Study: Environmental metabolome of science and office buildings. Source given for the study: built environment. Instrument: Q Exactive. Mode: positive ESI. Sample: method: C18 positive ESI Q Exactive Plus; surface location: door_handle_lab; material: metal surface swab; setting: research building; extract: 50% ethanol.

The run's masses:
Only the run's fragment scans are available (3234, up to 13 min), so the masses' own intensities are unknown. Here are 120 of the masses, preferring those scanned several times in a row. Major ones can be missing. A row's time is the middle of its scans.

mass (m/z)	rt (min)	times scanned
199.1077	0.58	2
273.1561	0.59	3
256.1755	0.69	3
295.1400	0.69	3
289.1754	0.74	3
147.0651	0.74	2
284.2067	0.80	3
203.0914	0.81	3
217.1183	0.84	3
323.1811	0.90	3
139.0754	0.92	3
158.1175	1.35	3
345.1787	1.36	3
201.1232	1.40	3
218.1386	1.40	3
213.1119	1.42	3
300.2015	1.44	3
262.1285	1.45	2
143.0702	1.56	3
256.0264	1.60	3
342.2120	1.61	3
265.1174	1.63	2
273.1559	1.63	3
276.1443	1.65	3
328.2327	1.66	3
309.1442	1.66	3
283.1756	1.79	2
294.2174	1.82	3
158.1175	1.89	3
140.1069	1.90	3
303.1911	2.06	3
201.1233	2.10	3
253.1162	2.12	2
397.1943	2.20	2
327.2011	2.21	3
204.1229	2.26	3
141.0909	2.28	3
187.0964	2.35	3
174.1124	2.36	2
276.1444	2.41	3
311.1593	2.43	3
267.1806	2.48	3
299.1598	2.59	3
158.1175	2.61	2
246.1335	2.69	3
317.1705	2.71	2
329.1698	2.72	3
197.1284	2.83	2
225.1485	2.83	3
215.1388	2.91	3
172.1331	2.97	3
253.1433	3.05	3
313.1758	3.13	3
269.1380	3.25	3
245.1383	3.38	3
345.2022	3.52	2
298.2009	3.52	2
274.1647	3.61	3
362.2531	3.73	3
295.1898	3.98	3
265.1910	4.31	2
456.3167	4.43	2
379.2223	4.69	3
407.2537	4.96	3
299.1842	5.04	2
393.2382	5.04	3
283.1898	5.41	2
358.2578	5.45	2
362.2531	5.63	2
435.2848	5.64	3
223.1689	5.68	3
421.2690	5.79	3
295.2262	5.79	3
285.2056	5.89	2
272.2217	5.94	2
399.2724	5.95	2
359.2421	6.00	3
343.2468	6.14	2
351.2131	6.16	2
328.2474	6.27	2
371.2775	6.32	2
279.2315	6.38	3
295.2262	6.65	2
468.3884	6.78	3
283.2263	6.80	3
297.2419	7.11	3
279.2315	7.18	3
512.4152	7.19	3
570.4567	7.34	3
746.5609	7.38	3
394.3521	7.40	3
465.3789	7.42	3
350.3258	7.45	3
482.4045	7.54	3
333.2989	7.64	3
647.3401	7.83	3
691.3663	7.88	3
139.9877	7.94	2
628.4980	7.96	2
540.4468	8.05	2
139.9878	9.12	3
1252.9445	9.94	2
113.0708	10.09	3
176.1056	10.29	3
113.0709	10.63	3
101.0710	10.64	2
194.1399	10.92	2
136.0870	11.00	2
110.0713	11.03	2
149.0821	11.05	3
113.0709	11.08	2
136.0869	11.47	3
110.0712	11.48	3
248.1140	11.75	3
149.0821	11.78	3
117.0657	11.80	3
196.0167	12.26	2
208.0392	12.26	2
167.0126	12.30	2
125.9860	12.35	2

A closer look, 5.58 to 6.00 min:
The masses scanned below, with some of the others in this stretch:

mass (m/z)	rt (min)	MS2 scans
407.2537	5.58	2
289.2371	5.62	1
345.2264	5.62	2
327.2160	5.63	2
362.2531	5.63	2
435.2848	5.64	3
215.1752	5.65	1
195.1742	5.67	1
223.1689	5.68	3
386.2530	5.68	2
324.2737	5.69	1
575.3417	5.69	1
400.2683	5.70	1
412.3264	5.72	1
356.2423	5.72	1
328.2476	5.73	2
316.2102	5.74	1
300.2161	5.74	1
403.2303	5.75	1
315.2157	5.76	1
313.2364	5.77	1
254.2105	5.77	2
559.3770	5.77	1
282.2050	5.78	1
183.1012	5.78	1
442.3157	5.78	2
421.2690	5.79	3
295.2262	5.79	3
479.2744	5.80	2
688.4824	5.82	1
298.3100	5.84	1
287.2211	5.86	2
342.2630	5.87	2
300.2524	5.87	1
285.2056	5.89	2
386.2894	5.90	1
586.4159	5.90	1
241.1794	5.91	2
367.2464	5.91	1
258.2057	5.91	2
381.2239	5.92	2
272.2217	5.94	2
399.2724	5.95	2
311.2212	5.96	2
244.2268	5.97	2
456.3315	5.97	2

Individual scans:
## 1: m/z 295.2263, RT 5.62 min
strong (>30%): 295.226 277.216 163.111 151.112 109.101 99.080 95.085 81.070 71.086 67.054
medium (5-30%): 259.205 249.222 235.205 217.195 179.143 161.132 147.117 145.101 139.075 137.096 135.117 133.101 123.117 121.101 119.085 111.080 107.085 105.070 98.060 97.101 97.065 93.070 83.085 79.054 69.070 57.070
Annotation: Composition C18H31O3+; not identified further.
Peak assignments: 57.070 C4H9+; 67.054 C5H7+; 69.070 C5H9+; 71.086 C5H11+; 79.054 C6H7+; 81.070 C6H9+; 83.085 C6H11+; 93.070 C7H9+; 95.085 C7H11+; 97.065 C6H9O+; 97.101 C7H13+; 99.080 C6H11O+; 105.070 C8H9+; 107.085 C8H11+; 109.101 C8H13+; 111.080 C7H11O+; 119.085 C9H11+; 121.101 C9H13+; 123.117 C9H15+; 133.101 C10H13+; 135.117 C10H15+; 137.096 C9H13O+; 139.075 C8H11O2+; 145.101 C11H13+; 147.117 C11H15+; 151.112 C10H15O+; 161.132 C12H17+; 163.111 C11H15O+; 179.143 C12H19O+; 217.195 C16H25+ (loss of C2H6O3); 235.205 C16H27O+ (loss of C2H4O2); 249.222 C17H29O+ (loss of CH2O2); 259.205 C18H27O+ (loss of 2 H2O); 277.216 C18H29O2+ (loss of H2O); 295.226 precursor

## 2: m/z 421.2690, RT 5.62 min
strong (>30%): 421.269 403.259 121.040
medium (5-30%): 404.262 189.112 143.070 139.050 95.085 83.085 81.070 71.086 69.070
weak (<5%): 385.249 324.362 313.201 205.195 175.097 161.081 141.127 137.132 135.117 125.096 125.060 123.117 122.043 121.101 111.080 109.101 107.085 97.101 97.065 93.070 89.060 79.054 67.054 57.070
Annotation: The ion is best explained as C23H37N2O5+.
Peak assignments: 57.070 C4H9+; 67.054 C5H7+; 69.070 C5H9+; 71.086 C5H11+; 81.070 C6H9+; 83.085 C6H11+; 93.070 C7H9+; 95.085 C7H11+; 97.065 C6H9O+; 121.040 C6H5N2O+; 121.101 C9H13+; 125.060 C7H9O2+; 125.096 C8H13O+; 139.050 C6H7N2O2+; 143.070 C7H11O3+; 189.112 C9H17O4+; 313.201 C17H29O5+; 403.259 C23H35N2O4+ (loss of H2O); 421.269 precursor

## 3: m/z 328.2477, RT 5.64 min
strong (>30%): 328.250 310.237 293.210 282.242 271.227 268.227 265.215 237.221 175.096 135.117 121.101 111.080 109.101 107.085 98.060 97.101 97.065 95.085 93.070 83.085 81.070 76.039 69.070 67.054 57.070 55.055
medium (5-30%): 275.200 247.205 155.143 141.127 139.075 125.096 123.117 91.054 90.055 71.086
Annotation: Likely formula C18H33NO4 ([M+H]+, ion C18H34NO4+).
Peak assignments: 55.055 C4H7+; 57.070 C4H9+; 67.054 C5H7+; 69.070 C5H9+; 71.086 C5H11+; 76.039 C2H6NO2+; 81.070 C6H9+; 83.085 C6H11+; 90.055 C3H8NO2+; 91.054 C7H7+; 93.070 C7H9+; 95.085 C7H11+; 97.065 C6H9O+; 97.101 C7H13+; 98.060 C5H8NO+; 107.085 C8H11+; 109.101 C8H13+; 111.080 C7H11O+; 121.101 C9H13+; 123.117 C9H15+; 125.096 C8H13O+; 135.117 C10H15+; 139.075 C8H11O2+; 141.127 C9H17O+; 155.143 C10H19O+; 175.096 C8H15O4+; 237.221 C16H29O+ (loss of C2H5NO3); 247.205 C17H27O+; 265.215 C17H29O2+ (loss of CH5NO2); 268.227 C16H30NO2+ (loss of C2H4O2); 271.227 C16H31O3+ (loss of C2H3NO); 275.200 C18H27O2+ (loss of 2 H2O + NH3); 282.242 C17H32NO2+ (loss of CH2O2); 293.210 C18H29O3+ (loss of H2O + NH3); 310.237 C18H32NO3+ (loss of H2O); 328.250 precursor
Candidates for C18H33NO4 [M+H]+, with the chance of each: 8% 2-(2-oxohexadecanoylamino)acetic acid, CCCCCCCCCCCCCCC(=O)C(=O)NCC(=O)O; 4% 10-nitrooleic acid, CCCCCCCCC(=CCCCCCCCC(=O)O)[N+](=O)[O-]; 88% something else

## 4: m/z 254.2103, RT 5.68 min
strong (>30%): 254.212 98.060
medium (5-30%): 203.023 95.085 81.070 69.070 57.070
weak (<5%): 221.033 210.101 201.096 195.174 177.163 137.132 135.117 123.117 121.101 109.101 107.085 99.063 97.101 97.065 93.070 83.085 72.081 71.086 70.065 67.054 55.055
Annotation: Composition C15H28NO2+; not identified further.
Peak assignments: 57.070 C4H9+; 69.070 C5H9+; 81.070 C6H9+; 83.085 C6H11+; 95.085 C7H11+; 98.060 C5H8NO+; 109.101 C8H13+; 121.101 C9H13+; 254.212 precursor

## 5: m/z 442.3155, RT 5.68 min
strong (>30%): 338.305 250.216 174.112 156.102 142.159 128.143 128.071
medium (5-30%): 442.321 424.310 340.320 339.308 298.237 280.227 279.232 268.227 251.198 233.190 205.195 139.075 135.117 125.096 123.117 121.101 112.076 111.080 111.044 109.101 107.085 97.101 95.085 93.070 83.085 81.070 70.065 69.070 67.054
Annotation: Ion formula probably C24H44NO6+.
Peak assignments: 67.054 C5H7+; 69.070 C5H9+; 70.065 C4H8N+; 81.070 C6H9+; 83.085 C6H11+; 93.070 C7H9+; 95.085 C7H11+; 97.101 C7H13+; 107.085 C8H11+; 109.101 C8H13+; 111.044 C6H7O2+; 111.080 C7H11O+; 112.076 C6H10NO+; 121.101 C9H13+; 123.117 C9H15+; 125.096 C8H13O+; 128.071 C6H10NO2+; 128.143 C8H18N+; 135.117 C10H15+; 139.075 C8H11O2+; 142.159 C9H20N+; 156.102 C8H14NO2+; 174.112 C8H16NO3+; 205.195 C15H25+; 233.190 C16H25O+; 250.216 C16H28NO+; 268.227 C16H30NO2+; 279.232 C18H31O2+; 280.227 C17H30NO2+; 298.237 C17H32NO3+; 338.305 C21H40NO2+; 340.320 C21H42NO2+; 442.321 precursor

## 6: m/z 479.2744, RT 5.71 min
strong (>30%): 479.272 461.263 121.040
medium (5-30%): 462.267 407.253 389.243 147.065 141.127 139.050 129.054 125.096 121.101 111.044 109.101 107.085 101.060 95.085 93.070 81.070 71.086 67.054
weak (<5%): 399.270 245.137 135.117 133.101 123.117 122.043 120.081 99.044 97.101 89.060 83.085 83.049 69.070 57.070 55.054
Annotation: Best formula C25H38N2O7 as [M+H]+; not identified further.
Peak assignments: 57.070 C4H9+; 67.054 C5H7+; 69.070 C5H9+; 71.086 C5H11+; 81.070 C6H9+; 83.049 C5H7O+; 93.070 C7H9+; 95.085 C7H11+; 101.060 C5H9O2+; 107.085 C8H11+; 109.101 C8H13+; 111.044 C6H7O2+; 120.081 C8H10N+; 121.040 C6H5N2O+; 121.101 C9H13+; 125.096 C8H13O+; 129.054 C6H9O3+; 135.117 C10H15+; 139.050 C6H7N2O2+; 141.127 C9H17O+; 147.065 C6H11O4+; 389.243 C22H33N2O4+ (loss of C3H6O3); 407.253 C22H35N2O5+ (loss of C3H4O2); 461.263 C25H37N2O6+ (loss of H2O); 479.272 precursor

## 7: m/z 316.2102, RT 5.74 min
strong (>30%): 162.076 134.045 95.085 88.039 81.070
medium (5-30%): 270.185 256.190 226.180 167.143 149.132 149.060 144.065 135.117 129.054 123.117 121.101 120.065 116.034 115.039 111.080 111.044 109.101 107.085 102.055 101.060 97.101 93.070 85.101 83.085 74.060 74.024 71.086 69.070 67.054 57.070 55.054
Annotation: By mass alone: 167.143 C11H19O+, 162.076 C6H12NO4+, 149.132 C11H17+, 144.065 C6H10NO3+, 135.117 C10H15+, 129.054 C6H9O3+, 123.117 C9H15+, 121.101 C9H13+, 120.065 C4H10NO3+, 116.034 C4H6NO3+, 115.039 C5H7O3+, 111.080 C7H11O+, 111.044 C6H7O2+, 109.101 C8H13+, 107.085 C8H11+, 102.055 C4H8NO2+, 101.060 C5H9O2+, 97.101 C7H13+, 95.085 C7H11+, 93.070 C7H9+, 88.039 C3H6NO2+, 85.101 C6H13+, 83.085 C6H11+, 81.070 C6H9+, 74.060 C3H8NO+, 74.024 C2H4NO2+, 71.086 C5H11+, 69.070 C5H9+, 67.054 C5H7+, 57.070 C4H9+, 55.054 C4H7+. No confident formula. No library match.

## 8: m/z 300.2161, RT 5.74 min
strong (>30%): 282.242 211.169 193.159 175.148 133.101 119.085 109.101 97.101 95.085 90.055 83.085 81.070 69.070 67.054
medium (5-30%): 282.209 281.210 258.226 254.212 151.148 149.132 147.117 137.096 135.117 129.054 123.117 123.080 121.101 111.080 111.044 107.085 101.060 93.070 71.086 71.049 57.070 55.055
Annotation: Likely formula C16H29NO4 ([M+H]+, ion C16H30NO4+).
Peak assignments: 55.055 C4H7+; 57.070 C4H9+; 67.054 C5H7+; 69.070 C5H9+; 71.049 C4H7O+; 71.086 C5H11+; 81.070 C6H9+; 83.085 C6H11+; 90.055 C3H8NO2+; 93.070 C7H9+; 95.085 C7H11+; 97.101 C7H13+; 101.060 C5H9O2+; 107.085 C8H11+; 109.101 C8H13+; 111.044 C6H7O2+; 111.080 C7H11O+; 119.085 C9H11+; 121.101 C9H13+; 123.080 C8H11O+; 123.117 C9H15+; 129.054 C6H9O3+; 133.101 C10H13+; 135.117 C10H15+; 137.096 C9H13O+; 147.117 C11H15+; 149.132 C11H17+; 151.148 C11H19+; 175.148 C13H19+; 193.159 C13H21O+; 211.169 C13H23O2+ (loss of C3H7NO2); 254.212 C15H28NO2+ (loss of CH2O2)
Candidates for C16H29NO4 [M+H]+, with the chance of each: 10% CCCCCCCCCCC(=O)CC(=O)NC(C)C(=O)O (in silico); 90% something else

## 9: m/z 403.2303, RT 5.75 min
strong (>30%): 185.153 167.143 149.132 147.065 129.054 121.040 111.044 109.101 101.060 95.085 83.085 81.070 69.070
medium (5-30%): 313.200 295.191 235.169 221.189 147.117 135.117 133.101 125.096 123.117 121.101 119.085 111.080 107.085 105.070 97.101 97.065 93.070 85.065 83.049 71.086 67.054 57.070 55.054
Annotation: By mass alone: 167.143 C11H19O+, 149.132 C11H17+, 147.117 C11H15+, 147.065 C6H11O4+, 135.117 C10H15+, 133.101 C10H13+, 129.054 C6H9O3+, 125.096 C8H13O+, 123.117 C9H15+, 121.101 C9H13+, 119.085 C9H11+, 111.080 C7H11O+, 111.044 C6H7O2+, 109.101 C8H13+, 107.085 C8H11+, 105.070 C8H9+, 101.060 C5H9O2+, 97.101 C7H13+, 97.065 C6H9O+, 95.085 C7H11+, 93.070 C7H9+, 85.065 C5H9O+, 83.085 C6H11+, 83.049 C5H7O+, 81.070 C6H9+, 71.086 C5H11+, 69.070 C5H9+, 67.054 C5H7+, 57.070 C4H9+, 55.054 C4H7+. Candidate ion formulas, none certain: C18H36NaO8+, score 0.15. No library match.

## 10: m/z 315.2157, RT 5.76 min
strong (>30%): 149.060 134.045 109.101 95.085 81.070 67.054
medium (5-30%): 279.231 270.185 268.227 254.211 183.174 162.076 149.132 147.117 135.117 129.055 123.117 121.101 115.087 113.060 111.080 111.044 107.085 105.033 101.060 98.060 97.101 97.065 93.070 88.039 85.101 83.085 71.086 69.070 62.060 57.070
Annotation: Ion formula probably C17H31O5+. This scan alone may not settle the call.
Peak assignments: 57.070 C4H9+; 67.054 C5H7+; 69.070 C5H9+; 71.086 C5H11+; 81.070 C6H9+; 83.085 C6H11+; 85.101 C6H13+; 93.070 C7H9+; 95.085 C7H11+; 97.065 C6H9O+; 97.101 C7H13+; 101.060 C5H9O2+; 105.033 C7H5O+; 107.085 C8H11+; 109.101 C8H13+; 111.044 C6H7O2+; 111.080 C7H11O+; 113.060 C6H9O2+; 121.101 C9H13+; 123.117 C9H15+; 129.055 C6H9O3+; 135.117 C10H15+; 147.117 C11H15+; 149.060 C9H9O2+; 149.132 C11H17+; 183.174 C12H23O+

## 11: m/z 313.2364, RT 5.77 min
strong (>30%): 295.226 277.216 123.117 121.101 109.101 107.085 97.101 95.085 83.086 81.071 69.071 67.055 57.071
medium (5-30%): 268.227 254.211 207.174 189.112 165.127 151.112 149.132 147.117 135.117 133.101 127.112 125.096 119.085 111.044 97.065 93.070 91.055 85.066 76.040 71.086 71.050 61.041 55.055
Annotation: Likely formula C18H32O4 ([M+H]+, ion C18H33O4+).
Peak assignments: 69.071 C5H9+; 71.050 C4H7O+; 71.086 C5H11+; 81.071 C6H9+; 83.086 C6H11+; 85.066 C5H9O+; 93.070 C7H9+; 95.085 C7H11+; 97.065 C6H9O+; 97.101 C7H13+; 107.085 C8H11+; 109.101 C8H13+; 111.044 C6H7O2+; 119.085 C9H11+; 121.101 C9H13+; 123.117 C9H15+; 125.096 C8H13O+; 127.112 C8H15O+; 133.101 C10H13+; 135.117 C10H15+; 147.117 C11H15+; 149.132 C11H17+; 151.112 C10H15O+; 165.127 C11H17O+; 189.112 C9H17O4+; 207.174 C14H23O+; 277.216 C18H29O2+ (loss of 2 H2O); 295.226 C18H31O3+ (loss of H2O)

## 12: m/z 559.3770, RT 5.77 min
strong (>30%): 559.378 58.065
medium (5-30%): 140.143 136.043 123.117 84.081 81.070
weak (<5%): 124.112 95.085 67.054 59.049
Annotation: Candidate ion formulas, none certain: C29H55N2O6S+, score 0.66. Under C29H55N2O6S+: assigned product ions: 140.143 C9H18N+, 136.043 C4H10NO2S+, 124.112 C8H14N+, 123.117 C9H15+, 84.081 C5H10N+, 81.070 C6H9+, 58.065 C3H8N+. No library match.

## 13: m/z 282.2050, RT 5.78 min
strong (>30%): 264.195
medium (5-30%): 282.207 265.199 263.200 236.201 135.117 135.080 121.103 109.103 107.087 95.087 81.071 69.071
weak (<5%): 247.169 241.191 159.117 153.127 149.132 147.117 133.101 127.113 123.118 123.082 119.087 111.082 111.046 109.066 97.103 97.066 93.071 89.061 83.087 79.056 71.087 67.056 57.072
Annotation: Ion formula probably C16H28NO3+. Another ion of the same compound would help confirm this.
Peak assignments: 135.080 C9H11O+; 135.117 C10H15+; 236.201 C15H26NO+ (loss of CH2O2); 264.195 C16H26NO2+ (loss of H2O); 282.207 precursor

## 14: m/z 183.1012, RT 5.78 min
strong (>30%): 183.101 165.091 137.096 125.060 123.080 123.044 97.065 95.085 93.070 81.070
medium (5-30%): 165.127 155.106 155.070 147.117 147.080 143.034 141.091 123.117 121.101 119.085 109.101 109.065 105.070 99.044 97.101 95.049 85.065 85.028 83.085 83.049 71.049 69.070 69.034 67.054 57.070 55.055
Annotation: Composition C10H15O3+; not identified further.
Peak assignments: 55.055 C4H7+; 57.070 C4H9+; 67.054 C5H7+; 69.034 C4H5O+; 69.070 C5H9+; 71.049 C4H7O+; 81.070 C6H9+; 83.049 C5H7O+; 83.085 C6H11+; 85.028 C4H5O2+ (loss of C6H10O); 85.065 C5H9O+ (loss of C5H6O2); 93.070 C7H9+ (loss of C3H6O3); 95.049 C6H7O+ (loss of C4H8O2); 95.085 C7H11+ (loss of C3H4O3); 97.065 C6H9O+ (loss of C4H6O2); 97.101 C7H13+ (loss of C3H2O3); 99.044 C5H7O2+ (loss of C5H8O); 105.070 C8H9+ (loss of C2H6O3); 109.065 C7H9O+ (loss of C3H6O2); 109.101 C8H13+ (loss of C2H2O3); 119.085 C9H11+ (loss of CH2O2 + H2O); 121.101 C9H13+ (loss of CH2O3); 123.044 C7H7O2+ (loss of C3H8O); 123.080 C8H11O+ (loss of C2H4O2); 125.060 C7H9O2+ (loss of C3H6O); 137.096 C9H13O+ (loss of CH2O2); 141.091 C8H13O2+ (loss of C2H2O); 147.080 C10H11O+ (loss of 2 H2O); 155.070 C8H11O3+ (loss of C2H4); 155.106 C9H15O2+ (loss of CO); 165.091 C10H13O2+ (loss of H2O); 183.101 precursor

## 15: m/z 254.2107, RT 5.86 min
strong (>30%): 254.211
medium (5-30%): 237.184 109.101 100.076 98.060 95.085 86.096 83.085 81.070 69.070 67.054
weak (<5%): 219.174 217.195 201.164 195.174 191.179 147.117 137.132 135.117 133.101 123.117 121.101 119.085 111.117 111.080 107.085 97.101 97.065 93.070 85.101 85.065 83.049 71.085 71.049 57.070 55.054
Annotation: Composition C15H28NO2+; not identified further.
Peak assignments: 55.054 C4H7+; 57.070 C4H9+; 67.054 C5H7+; 69.070 C5H9+; 71.049 C4H7O+; 71.085 C5H11+; 81.070 C6H9+; 83.049 C5H7O+; 83.085 C6H11+; 85.065 C5H9O+; 85.101 C6H13+; 86.096 C5H12N+; 93.070 C7H9+; 95.085 C7H11+; 97.065 C6H9O+; 97.101 C7H13+; 98.060 C5H8NO+; 100.076 C5H10NO+; 107.085 C8H11+; 109.101 C8H13+; 111.080 C7H11O+; 111.117 C8H15+; 119.085 C9H11+; 121.101 C9H13+; 123.117 C9H15+; 133.101 C10H13+; 135.117 C10H15+; 137.132 C10H17+; 191.179 C14H23+ (loss of CH5NO2); 195.174 C13H23O+ (loss of C2H5NO); 201.164 C15H21+ (loss of 2 H2O + NH3); 219.174 C15H23O+ (loss of H2O + NH3); 237.184 C15H25O2+ (loss of NH3); 254.211 precursor

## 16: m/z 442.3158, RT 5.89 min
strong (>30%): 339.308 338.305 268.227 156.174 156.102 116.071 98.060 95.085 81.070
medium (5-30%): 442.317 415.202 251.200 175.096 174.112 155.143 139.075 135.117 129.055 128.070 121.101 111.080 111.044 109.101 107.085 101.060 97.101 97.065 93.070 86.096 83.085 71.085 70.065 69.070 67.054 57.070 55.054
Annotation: Ion formula probably C24H44NO6+.
Peak assignments: 55.054 C4H7+; 57.070 C4H9+; 67.054 C5H7+; 69.070 C5H9+; 70.065 C4H8N+; 71.085 C5H11+; 81.070 C6H9+; 83.085 C6H11+; 86.096 C5H12N+; 93.070 C7H9+; 95.085 C7H11+; 97.065 C6H9O+; 97.101 C7H13+; 98.060 C5H8NO+; 101.060 C5H9O2+; 107.085 C8H11+; 109.101 C8H13+; 111.044 C6H7O2+; 111.080 C7H11O+; 116.071 C5H10NO2+; 121.101 C9H13+; 128.070 C6H10NO2+; 129.055 C6H9O3+; 135.117 C10H15+; 139.075 C8H11O2+; 155.143 C10H19O+; 156.102 C8H14NO2+; 156.174 C10H22N+; 174.112 C8H16NO3+; 175.096 C8H15O4+; 251.200 C16H27O2+; 268.227 C16H30NO2+; 338.305 C21H40NO2+; 442.317 precursor

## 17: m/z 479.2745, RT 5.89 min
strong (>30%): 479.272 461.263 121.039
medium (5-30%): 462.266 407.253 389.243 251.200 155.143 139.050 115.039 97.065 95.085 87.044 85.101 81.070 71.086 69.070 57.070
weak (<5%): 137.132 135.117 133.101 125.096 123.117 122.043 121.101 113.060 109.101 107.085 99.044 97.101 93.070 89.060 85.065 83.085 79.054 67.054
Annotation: Level 4: C25H38N2O7 | [M+H]+.
Peak assignments: 57.070 C4H9+; 67.054 C5H7+; 69.070 C5H9+; 71.086 C5H11+; 81.070 C6H9+; 83.085 C6H11+; 85.101 C6H13+; 87.044 C4H7O2+; 93.070 C7H9+; 95.085 C7H11+; 97.065 C6H9O+; 107.085 C8H11+; 109.101 C8H13+; 115.039 C5H7O3+; 121.039 C6H5N2O+; 121.101 C9H13+; 139.050 C6H7N2O2+; 155.143 C10H19O+; 251.200 C16H27O2+; 389.243 C22H33N2O4+ (loss of C3H6O3); 407.253 C22H35N2O5+ (loss of C3H4O2); 461.263 C25H37N2O6+ (loss of H2O); 479.272 precursor

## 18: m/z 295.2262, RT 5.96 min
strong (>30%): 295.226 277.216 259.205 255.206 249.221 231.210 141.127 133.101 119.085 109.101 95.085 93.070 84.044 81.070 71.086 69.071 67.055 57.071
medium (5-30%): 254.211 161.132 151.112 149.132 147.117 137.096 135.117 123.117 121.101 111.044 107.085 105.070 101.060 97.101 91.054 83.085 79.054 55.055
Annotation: Appears at about the same time as scan 11, and the two masses fit one molecule, C18H32O4, as [M+H]+ there and [M+H-H2O]+ here. So this ion is probably C18H31O3+.
Peak assignments: 55.055 C4H7+; 57.071 C4H9+; 67.055 C5H7+; 69.071 C5H9+; 71.086 C5H11+; 79.054 C6H7+; 81.070 C6H9+; 83.085 C6H11+; 91.054 C7H7+; 93.070 C7H9+; 95.085 C7H11+; 97.101 C7H13+; 101.060 C5H9O2+; 105.070 C8H9+; 107.085 C8H11+; 109.101 C8H13+; 111.044 C6H7O2+; 119.085 C9H11+; 121.101 C9H13+; 123.117 C9H15+; 133.101 C10H13+; 135.117 C10H15+; 137.096 C9H13O+; 141.127 C9H17O+; 147.117 C11H15+; 149.132 C11H17+; 151.112 C10H15O+; 161.132 C12H17+; 231.210 C17H27+ (loss of CH2O2 + H2O); 249.221 C17H29O+ (loss of CH2O2); 259.205 C18H27O+ (loss of 2 H2O); 277.216 C18H29O2+ (loss of H2O); 295.226 precursor

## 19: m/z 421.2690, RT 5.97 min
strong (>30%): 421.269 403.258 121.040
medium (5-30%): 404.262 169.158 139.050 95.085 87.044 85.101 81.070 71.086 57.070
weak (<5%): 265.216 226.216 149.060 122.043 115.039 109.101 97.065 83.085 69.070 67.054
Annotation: Level 4: C23H37N2O5+.
Peak assignments: 57.070 C4H9+; 69.070 C5H9+; 71.086 C5H11+; 81.070 C6H9+; 85.101 C6H13+; 87.044 C4H7O2+; 95.085 C7H11+; 109.101 C8H13+; 115.039 C5H7O3+; 121.040 C6H5N2O+; 139.050 C6H7N2O2+; 169.158 C11H21O+; 403.258 C23H35N2O4+ (loss of H2O); 421.269 precursor

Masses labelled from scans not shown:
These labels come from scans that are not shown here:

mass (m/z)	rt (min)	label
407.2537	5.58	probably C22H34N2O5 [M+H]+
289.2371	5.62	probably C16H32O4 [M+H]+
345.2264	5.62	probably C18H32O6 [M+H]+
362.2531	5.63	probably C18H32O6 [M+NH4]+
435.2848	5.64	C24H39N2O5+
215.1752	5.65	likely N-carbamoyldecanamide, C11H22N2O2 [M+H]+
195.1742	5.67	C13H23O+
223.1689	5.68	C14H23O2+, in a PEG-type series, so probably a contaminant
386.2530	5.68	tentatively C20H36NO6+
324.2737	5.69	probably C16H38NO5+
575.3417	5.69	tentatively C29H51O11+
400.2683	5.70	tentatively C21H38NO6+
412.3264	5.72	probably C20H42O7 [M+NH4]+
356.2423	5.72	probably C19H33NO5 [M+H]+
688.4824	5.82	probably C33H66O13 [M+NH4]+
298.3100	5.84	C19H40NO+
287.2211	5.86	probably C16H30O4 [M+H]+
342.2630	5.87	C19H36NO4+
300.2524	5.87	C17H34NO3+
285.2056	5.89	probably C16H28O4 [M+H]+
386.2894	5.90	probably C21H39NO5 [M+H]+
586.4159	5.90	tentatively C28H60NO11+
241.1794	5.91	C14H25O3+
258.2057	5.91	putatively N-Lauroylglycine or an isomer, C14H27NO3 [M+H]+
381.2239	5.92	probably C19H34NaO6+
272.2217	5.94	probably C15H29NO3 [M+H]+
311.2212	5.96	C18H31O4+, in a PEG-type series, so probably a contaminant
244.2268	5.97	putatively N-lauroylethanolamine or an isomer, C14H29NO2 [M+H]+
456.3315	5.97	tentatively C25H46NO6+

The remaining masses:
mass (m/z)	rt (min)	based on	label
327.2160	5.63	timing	probably [M+H-H2O]+ of the molecule that gives 345.2264 (C18H32O6)
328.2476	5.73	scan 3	probably C18H33NO4 [M+H]+
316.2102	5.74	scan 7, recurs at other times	unassigned (perhaps background, or a peak's tail)
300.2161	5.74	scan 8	probably C16H29NO4 [M+H]+
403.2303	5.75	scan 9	unassigned
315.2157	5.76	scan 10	tentatively C17H31O5+
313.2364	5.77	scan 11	probably C18H32O4 [M+H]+
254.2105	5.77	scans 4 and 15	C15H28NO2+
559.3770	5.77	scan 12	unassigned
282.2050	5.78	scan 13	tentatively C16H28NO3+
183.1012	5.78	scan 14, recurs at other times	C10H15O3+ (perhaps background, or a peak's tail)
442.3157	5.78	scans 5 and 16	tentatively C24H44NO6+
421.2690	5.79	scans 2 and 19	C23H37N2O5+
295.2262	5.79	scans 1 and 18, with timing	probably [M+H-H2O]+ of the molecule that gives 313.2364 (C18H32O4)
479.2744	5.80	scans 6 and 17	probably C25H38N2O7 [M+H]+
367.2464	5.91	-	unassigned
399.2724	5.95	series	likely an ethoxylated polymer, in a series 44.026 Da apart in neutral mass

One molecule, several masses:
- At 5.62 min, 2 masses probably come from one molecule, C18H32O6: 345.2264 [M+H]+ and 327.2160 [M+H-H2O]+.
- At 5.77 min, 2 masses probably come from one molecule, C18H32O4: 313.2364 [M+H]+ and 295.2262 [M+H-H2O]+.